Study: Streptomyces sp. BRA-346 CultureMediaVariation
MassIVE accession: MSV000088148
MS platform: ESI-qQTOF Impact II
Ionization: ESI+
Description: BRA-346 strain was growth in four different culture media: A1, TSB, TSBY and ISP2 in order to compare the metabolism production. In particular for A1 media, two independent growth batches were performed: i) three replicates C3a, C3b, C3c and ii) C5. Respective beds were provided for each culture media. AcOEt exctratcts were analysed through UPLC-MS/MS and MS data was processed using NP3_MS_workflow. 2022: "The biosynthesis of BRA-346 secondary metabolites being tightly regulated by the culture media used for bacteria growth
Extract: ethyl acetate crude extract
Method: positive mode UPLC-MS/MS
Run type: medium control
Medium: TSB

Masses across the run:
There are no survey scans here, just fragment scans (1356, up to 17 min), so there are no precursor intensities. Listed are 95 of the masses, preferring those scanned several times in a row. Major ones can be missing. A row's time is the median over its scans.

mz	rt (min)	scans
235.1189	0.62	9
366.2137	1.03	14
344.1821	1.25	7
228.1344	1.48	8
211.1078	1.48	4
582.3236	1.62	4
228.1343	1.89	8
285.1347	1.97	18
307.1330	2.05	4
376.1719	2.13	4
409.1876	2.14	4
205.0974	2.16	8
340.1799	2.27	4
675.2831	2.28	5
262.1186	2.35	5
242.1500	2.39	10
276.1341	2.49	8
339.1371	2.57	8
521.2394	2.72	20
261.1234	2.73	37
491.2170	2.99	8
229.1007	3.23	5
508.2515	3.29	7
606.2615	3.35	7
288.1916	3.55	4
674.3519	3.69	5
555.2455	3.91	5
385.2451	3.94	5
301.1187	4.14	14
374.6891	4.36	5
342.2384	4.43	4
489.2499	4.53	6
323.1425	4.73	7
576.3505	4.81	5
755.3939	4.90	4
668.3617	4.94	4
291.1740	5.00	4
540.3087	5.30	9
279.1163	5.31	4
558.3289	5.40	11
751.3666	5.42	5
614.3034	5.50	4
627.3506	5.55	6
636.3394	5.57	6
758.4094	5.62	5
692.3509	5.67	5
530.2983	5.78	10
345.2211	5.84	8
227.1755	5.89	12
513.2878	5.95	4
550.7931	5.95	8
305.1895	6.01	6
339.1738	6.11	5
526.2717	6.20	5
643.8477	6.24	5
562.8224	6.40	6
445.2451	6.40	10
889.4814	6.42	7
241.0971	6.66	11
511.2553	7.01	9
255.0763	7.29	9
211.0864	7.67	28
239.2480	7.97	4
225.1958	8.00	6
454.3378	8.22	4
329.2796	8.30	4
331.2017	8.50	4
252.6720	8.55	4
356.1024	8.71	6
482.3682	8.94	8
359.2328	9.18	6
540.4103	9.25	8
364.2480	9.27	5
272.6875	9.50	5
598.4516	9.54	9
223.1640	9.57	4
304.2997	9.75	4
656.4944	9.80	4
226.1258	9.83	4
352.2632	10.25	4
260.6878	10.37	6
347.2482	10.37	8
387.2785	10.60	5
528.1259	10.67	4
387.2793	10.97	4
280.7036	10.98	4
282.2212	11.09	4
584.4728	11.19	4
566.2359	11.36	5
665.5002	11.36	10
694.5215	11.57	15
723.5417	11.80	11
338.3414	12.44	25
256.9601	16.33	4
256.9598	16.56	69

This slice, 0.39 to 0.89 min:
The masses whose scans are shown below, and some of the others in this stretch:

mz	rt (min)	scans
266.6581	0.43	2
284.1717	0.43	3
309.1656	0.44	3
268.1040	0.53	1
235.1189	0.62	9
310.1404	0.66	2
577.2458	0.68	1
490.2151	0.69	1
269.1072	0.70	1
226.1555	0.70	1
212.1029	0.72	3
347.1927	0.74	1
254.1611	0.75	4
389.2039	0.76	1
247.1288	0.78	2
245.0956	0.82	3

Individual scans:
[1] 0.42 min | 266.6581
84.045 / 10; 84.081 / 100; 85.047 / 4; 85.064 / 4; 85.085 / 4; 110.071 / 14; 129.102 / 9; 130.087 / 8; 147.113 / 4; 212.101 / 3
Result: No annotation.

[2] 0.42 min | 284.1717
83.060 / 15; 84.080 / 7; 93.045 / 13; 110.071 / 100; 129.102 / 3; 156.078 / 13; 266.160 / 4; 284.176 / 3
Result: Assigned product ions: 156.078 C6H10N3O2+, 110.071 C5H8N3+, 83.060 C4H7N2+. Tentatively Histidinyl-Lysine, NCCCCC(NC(=O)C(N)Cc1c[nH]cn1)C(=O)O or a related isomer (C12H21N5O3, [M+H]+).
Ranked candidates for C12H21N5O3 [M+H]+:
  Histidinyl-Lysine, NCCCCC(NC(=O)C(N)Cc1c[nH]cn1)C(=O)O: 33%
  lysylhistidine, NCCCCC(N)C(=O)NC(Cc1cnc[nH]1)C(=O)O: 14%
  other: 53%

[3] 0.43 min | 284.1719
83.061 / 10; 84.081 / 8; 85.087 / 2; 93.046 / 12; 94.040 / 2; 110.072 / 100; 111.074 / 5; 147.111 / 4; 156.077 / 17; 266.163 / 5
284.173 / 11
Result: Fragments: 156.077 C6H10N3O2+, 110.072 C5H8N3+, 84.081 C5H10N+, 83.061 C4H7N2+. Tentatively Histidinyl-Lysine, NCCCCC(NC(=O)C(N)Cc1c[nH]cn1)C(=O)O or a related isomer (C12H21N5O3, [M+H]+). Likely class: Carboxylic acids and derivatives.
Ranked candidates for C12H21N5O3 [M+H]+:
  Histidinyl-Lysine, NCCCCC(NC(=O)C(N)Cc1c[nH]cn1)C(=O)O: 33%
  lysylhistidine, NCCCCC(N)C(=O)NC(Cc1cnc[nH]1)C(=O)O: 14%
  other: 53%

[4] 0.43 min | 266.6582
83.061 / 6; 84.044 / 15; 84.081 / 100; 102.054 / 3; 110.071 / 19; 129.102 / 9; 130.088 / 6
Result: Unknown.

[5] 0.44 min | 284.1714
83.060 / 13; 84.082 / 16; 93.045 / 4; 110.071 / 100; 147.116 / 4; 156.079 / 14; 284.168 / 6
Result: Assigned product ions: 110.071 C5H8N3+, 84.082 C5H10N+, 83.060 C4H7N2+. Tentatively Histidinyl-Lysine, NCCCCC(NC(=O)C(N)Cc1c[nH]cn1)C(=O)O or a related isomer (C12H21N5O3, [M+H]+). Likely class: Carboxylic acids and derivatives.
Ranked candidates for C12H21N5O3 [M+H]+:
  Histidinyl-Lysine, NCCCCC(NC(=O)C(N)Cc1c[nH]cn1)C(=O)O: 33%
  lysylhistidine, NCCCCC(N)C(=O)NC(Cc1cnc[nH]1)C(=O)O: 14%
  other: 53%

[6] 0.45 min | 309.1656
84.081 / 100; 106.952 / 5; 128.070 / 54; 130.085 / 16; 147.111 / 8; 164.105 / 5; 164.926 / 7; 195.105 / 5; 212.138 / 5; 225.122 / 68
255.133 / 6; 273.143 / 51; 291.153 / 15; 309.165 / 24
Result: [M+H]+ of C12H24N2O7; best candidate, uncertain: fructosyl-lysine, NC(CCCCNCC(=O)C(O)C(O)C(O)CO)C(=O)O. This scan alone may not settle the call.
Ranked candidates for C12H24N2O7 [M+H]+:
  fructosyl-lysine, NC(CCCCNCC(=O)C(O)C(O)C(O)CO)C(=O)O: 61%
  NC(CCCCNC(C=O)C(O)C(O)C(O)CO)C(=O)O: 3%
  NC(CCCCNCC1(O)OCC(O)C(O)C1O)C(=O)O: 3%
  NCCCCC(NCC(=O)C(O)C(O)C(O)CO)C(=O)O: 3%
  other: 30%

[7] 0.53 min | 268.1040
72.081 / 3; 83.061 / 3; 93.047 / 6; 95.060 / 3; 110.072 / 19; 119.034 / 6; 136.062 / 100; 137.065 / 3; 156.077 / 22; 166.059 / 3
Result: Mass differences fit C5H8O4 to 136.062. [M+H]+ of C10H13N5O4, probably Adenosine, Nc1ncnc2c1ncn2C1OC(CO)C(O)C1O.
Ranked candidates for C10H13N5O4 [M+H]+:
  Adenosine, Nc1ncnc2c1ncn2C1OC(CO)C(O)C1O: 85%
  other: 15%

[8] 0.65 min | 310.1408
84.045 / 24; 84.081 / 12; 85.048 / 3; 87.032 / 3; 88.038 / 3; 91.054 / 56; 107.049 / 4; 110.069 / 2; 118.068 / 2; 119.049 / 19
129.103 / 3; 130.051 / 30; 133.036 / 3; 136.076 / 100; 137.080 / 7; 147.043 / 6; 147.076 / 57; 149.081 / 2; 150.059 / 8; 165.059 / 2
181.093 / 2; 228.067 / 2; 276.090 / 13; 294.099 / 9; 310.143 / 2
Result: Likely tyrosylglutamine, NC(=O)CCC(NC(=O)C(N)Cc1ccc(O)cc1)C(=O)O or a close isomer (C14H19N3O5, [M+H]+).

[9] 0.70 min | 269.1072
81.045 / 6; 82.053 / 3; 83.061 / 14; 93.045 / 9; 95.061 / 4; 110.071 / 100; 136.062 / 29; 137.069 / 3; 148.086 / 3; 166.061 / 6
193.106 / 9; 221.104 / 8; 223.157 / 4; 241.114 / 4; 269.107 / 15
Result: Best ion formula, uncertain: C11H17N4O2S+.

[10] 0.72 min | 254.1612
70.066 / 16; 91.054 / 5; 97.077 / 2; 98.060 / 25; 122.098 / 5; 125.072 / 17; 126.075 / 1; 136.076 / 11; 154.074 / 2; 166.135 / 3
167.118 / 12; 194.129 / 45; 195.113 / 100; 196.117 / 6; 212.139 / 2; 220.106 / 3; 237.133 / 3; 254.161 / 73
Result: Tentatively Verpacamide A, NC(N)=NCCCC1NC(=O)C2CCCN2C1=O or a related isomer (C11H19N5O2, [M+H]+).

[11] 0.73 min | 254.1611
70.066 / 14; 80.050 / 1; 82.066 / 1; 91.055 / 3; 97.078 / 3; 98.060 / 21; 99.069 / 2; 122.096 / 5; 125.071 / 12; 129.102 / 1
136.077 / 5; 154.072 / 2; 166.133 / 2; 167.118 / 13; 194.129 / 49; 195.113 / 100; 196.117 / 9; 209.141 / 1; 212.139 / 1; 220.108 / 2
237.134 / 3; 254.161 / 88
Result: Tentatively Verpacamide A, NC(N)=NCCCC1NC(=O)C2CCCN2C1=O or a related isomer (C11H19N5O2, [M+H]+).

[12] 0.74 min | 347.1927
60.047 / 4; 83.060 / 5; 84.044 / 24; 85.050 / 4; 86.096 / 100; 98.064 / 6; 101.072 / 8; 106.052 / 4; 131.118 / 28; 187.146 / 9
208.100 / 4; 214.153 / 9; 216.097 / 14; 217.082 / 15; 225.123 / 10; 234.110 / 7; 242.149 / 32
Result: Assigned ions: 242.149 C11H20N3O3+, 131.118 C6H15N2O+, 86.096 C5H12N+, 84.044 C4H6NO+. Tentatively Ile-Gln-Ser, CCC(C)C(N)C(=O)NC(CCC(N)=O)C(=O)NC(CO)C(=O)O or a related isomer (C14H26N4O6, [M+H]+). Likely class: Polypeptides.
Ranked candidates for C14H26N4O6 [M+H]+:
  Ile-Gln-Ser, CCC(C)C(N)C(=O)NC(CCC(N)=O)C(=O)NC(CO)C(=O)O: 20%
  Leu-Gln-Ser, CC(C)CC(N)C(=O)NC(CCC(N)=O)C(=O)NC(CO)C(=O)O: 12%
  other: 68%

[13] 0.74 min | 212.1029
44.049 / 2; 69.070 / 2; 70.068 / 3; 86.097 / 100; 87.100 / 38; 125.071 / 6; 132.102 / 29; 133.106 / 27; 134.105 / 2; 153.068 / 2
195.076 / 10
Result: Fragments: 195.076 C9H11N2O3+, 86.097 C5H12N+. Ion C9H14N3O3+, likely [M+H]+ of C9H13N3O3; structure open.
Ranked candidates for C9H13N3O3 [M+H]+:
  NC(=O)CC1NC(=O)C2CCCN2C1=O (in silico): 18%
  other: 82%

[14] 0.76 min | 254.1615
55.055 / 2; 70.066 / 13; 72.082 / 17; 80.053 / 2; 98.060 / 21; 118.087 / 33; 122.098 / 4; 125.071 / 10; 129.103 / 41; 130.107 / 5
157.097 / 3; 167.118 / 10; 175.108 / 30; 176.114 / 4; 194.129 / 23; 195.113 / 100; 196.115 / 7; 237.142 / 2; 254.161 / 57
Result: Tentatively Verpacamide A, NC(N)=NCCCC1NC(=O)C2CCCN2C1=O or a related isomer (C11H19N5O2, [M+H]+). Likely class: Carboxylic acids and derivatives. This scan alone may not settle the call.

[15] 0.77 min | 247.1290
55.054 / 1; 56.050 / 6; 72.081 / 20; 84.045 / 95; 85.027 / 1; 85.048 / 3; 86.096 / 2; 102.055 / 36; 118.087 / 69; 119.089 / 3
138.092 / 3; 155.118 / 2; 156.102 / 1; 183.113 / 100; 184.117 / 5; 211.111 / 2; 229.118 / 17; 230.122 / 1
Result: Mass differences fit H2O to 229.118, CH2O2 + H2O to 183.113, C5H7NO3 to 118.087. Tentatively H-glu-val-oh, CC(C)C(NC(=O)C(N)CCC(=O)O)C(=O)O or a related isomer (C10H18N2O5, [M+H]+). Likely class: Carboxylic acids and derivatives.

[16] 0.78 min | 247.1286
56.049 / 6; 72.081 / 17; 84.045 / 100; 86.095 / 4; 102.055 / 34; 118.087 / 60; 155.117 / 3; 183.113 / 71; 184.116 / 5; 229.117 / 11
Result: Mass differences fit CH2O2 + H2O to 183.113, C5H7NO3 to 118.087. Tentatively H-glu-val-oh, CC(C)C(NC(=O)C(N)CCC(=O)O)C(=O)O or a related isomer (C10H18N2O5, [M+H]+).

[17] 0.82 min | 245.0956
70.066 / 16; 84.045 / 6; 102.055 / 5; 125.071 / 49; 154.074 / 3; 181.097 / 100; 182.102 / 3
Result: Tentatively Cyclo(L-Pro-OMet), C[S+]([O-])CCC1NC(=O)C2CCCN2C1=O or a related isomer (C10H16N2O3S, [M+H]+). Likely class: Carboxylic acids and derivatives.

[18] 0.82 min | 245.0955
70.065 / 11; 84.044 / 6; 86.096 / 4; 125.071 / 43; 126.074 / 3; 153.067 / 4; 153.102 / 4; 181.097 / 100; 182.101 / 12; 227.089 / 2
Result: Peaks explained: 181.097 C9H13N2O2+, 125.071 C6H9N2O+, 84.044 C4H6NO+, 70.065 C4H8N+. Tentatively Cyclo(L-Pro-OMet), C[S+]([O-])CCC1NC(=O)C2CCCN2C1=O or a related isomer (C10H16N2O3S, [M+H]+). Likely class: Carboxylic acids and derivatives.

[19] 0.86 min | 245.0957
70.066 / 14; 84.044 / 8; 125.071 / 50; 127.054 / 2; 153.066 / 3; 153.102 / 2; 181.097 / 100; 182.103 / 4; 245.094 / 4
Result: Tentatively Cyclo(L-Pro-OMet), C[S+]([O-])CCC1NC(=O)C2CCCN2C1=O or a related isomer (C10H16N2O3S, [M+H]+). Likely class: Carboxylic acids and derivatives.

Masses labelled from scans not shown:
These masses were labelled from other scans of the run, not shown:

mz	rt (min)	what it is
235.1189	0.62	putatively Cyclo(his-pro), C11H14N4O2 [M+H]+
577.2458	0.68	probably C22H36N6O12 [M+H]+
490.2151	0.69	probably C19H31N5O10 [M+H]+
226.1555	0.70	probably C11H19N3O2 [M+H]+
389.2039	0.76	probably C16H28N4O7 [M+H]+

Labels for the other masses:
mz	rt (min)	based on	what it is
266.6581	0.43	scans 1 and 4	unlabelled
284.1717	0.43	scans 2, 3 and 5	tentatively Histidinyl-Lysine or an isomer, C12H21N5O3 [M+H]+
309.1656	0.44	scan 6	tentatively fructosyl-lysine, C12H24N2O7 [M+H]+
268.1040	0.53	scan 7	likely Adenosine, C10H13N5O4 [M+H]+
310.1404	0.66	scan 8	likely tyrosylglutamine or an isomer, C14H19N3O5 [M+H]+
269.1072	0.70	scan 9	tentatively C11H17N4O2S+
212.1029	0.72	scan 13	probably C9H13N3O3 [M+H]+
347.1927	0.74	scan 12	tentatively Ile-Gln-Ser or an isomer, C14H26N4O6 [M+H]+
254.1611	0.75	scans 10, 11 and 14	tentatively Verpacamide A or an isomer, C11H19N5O2 [M+H]+
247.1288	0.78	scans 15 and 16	tentatively H-glu-val-oh or an isomer, C10H18N2O5 [M+H]+
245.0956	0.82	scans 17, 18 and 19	tentatively Cyclo(L-Pro-OMet) or an isomer, C10H16N2O3S [M+H]+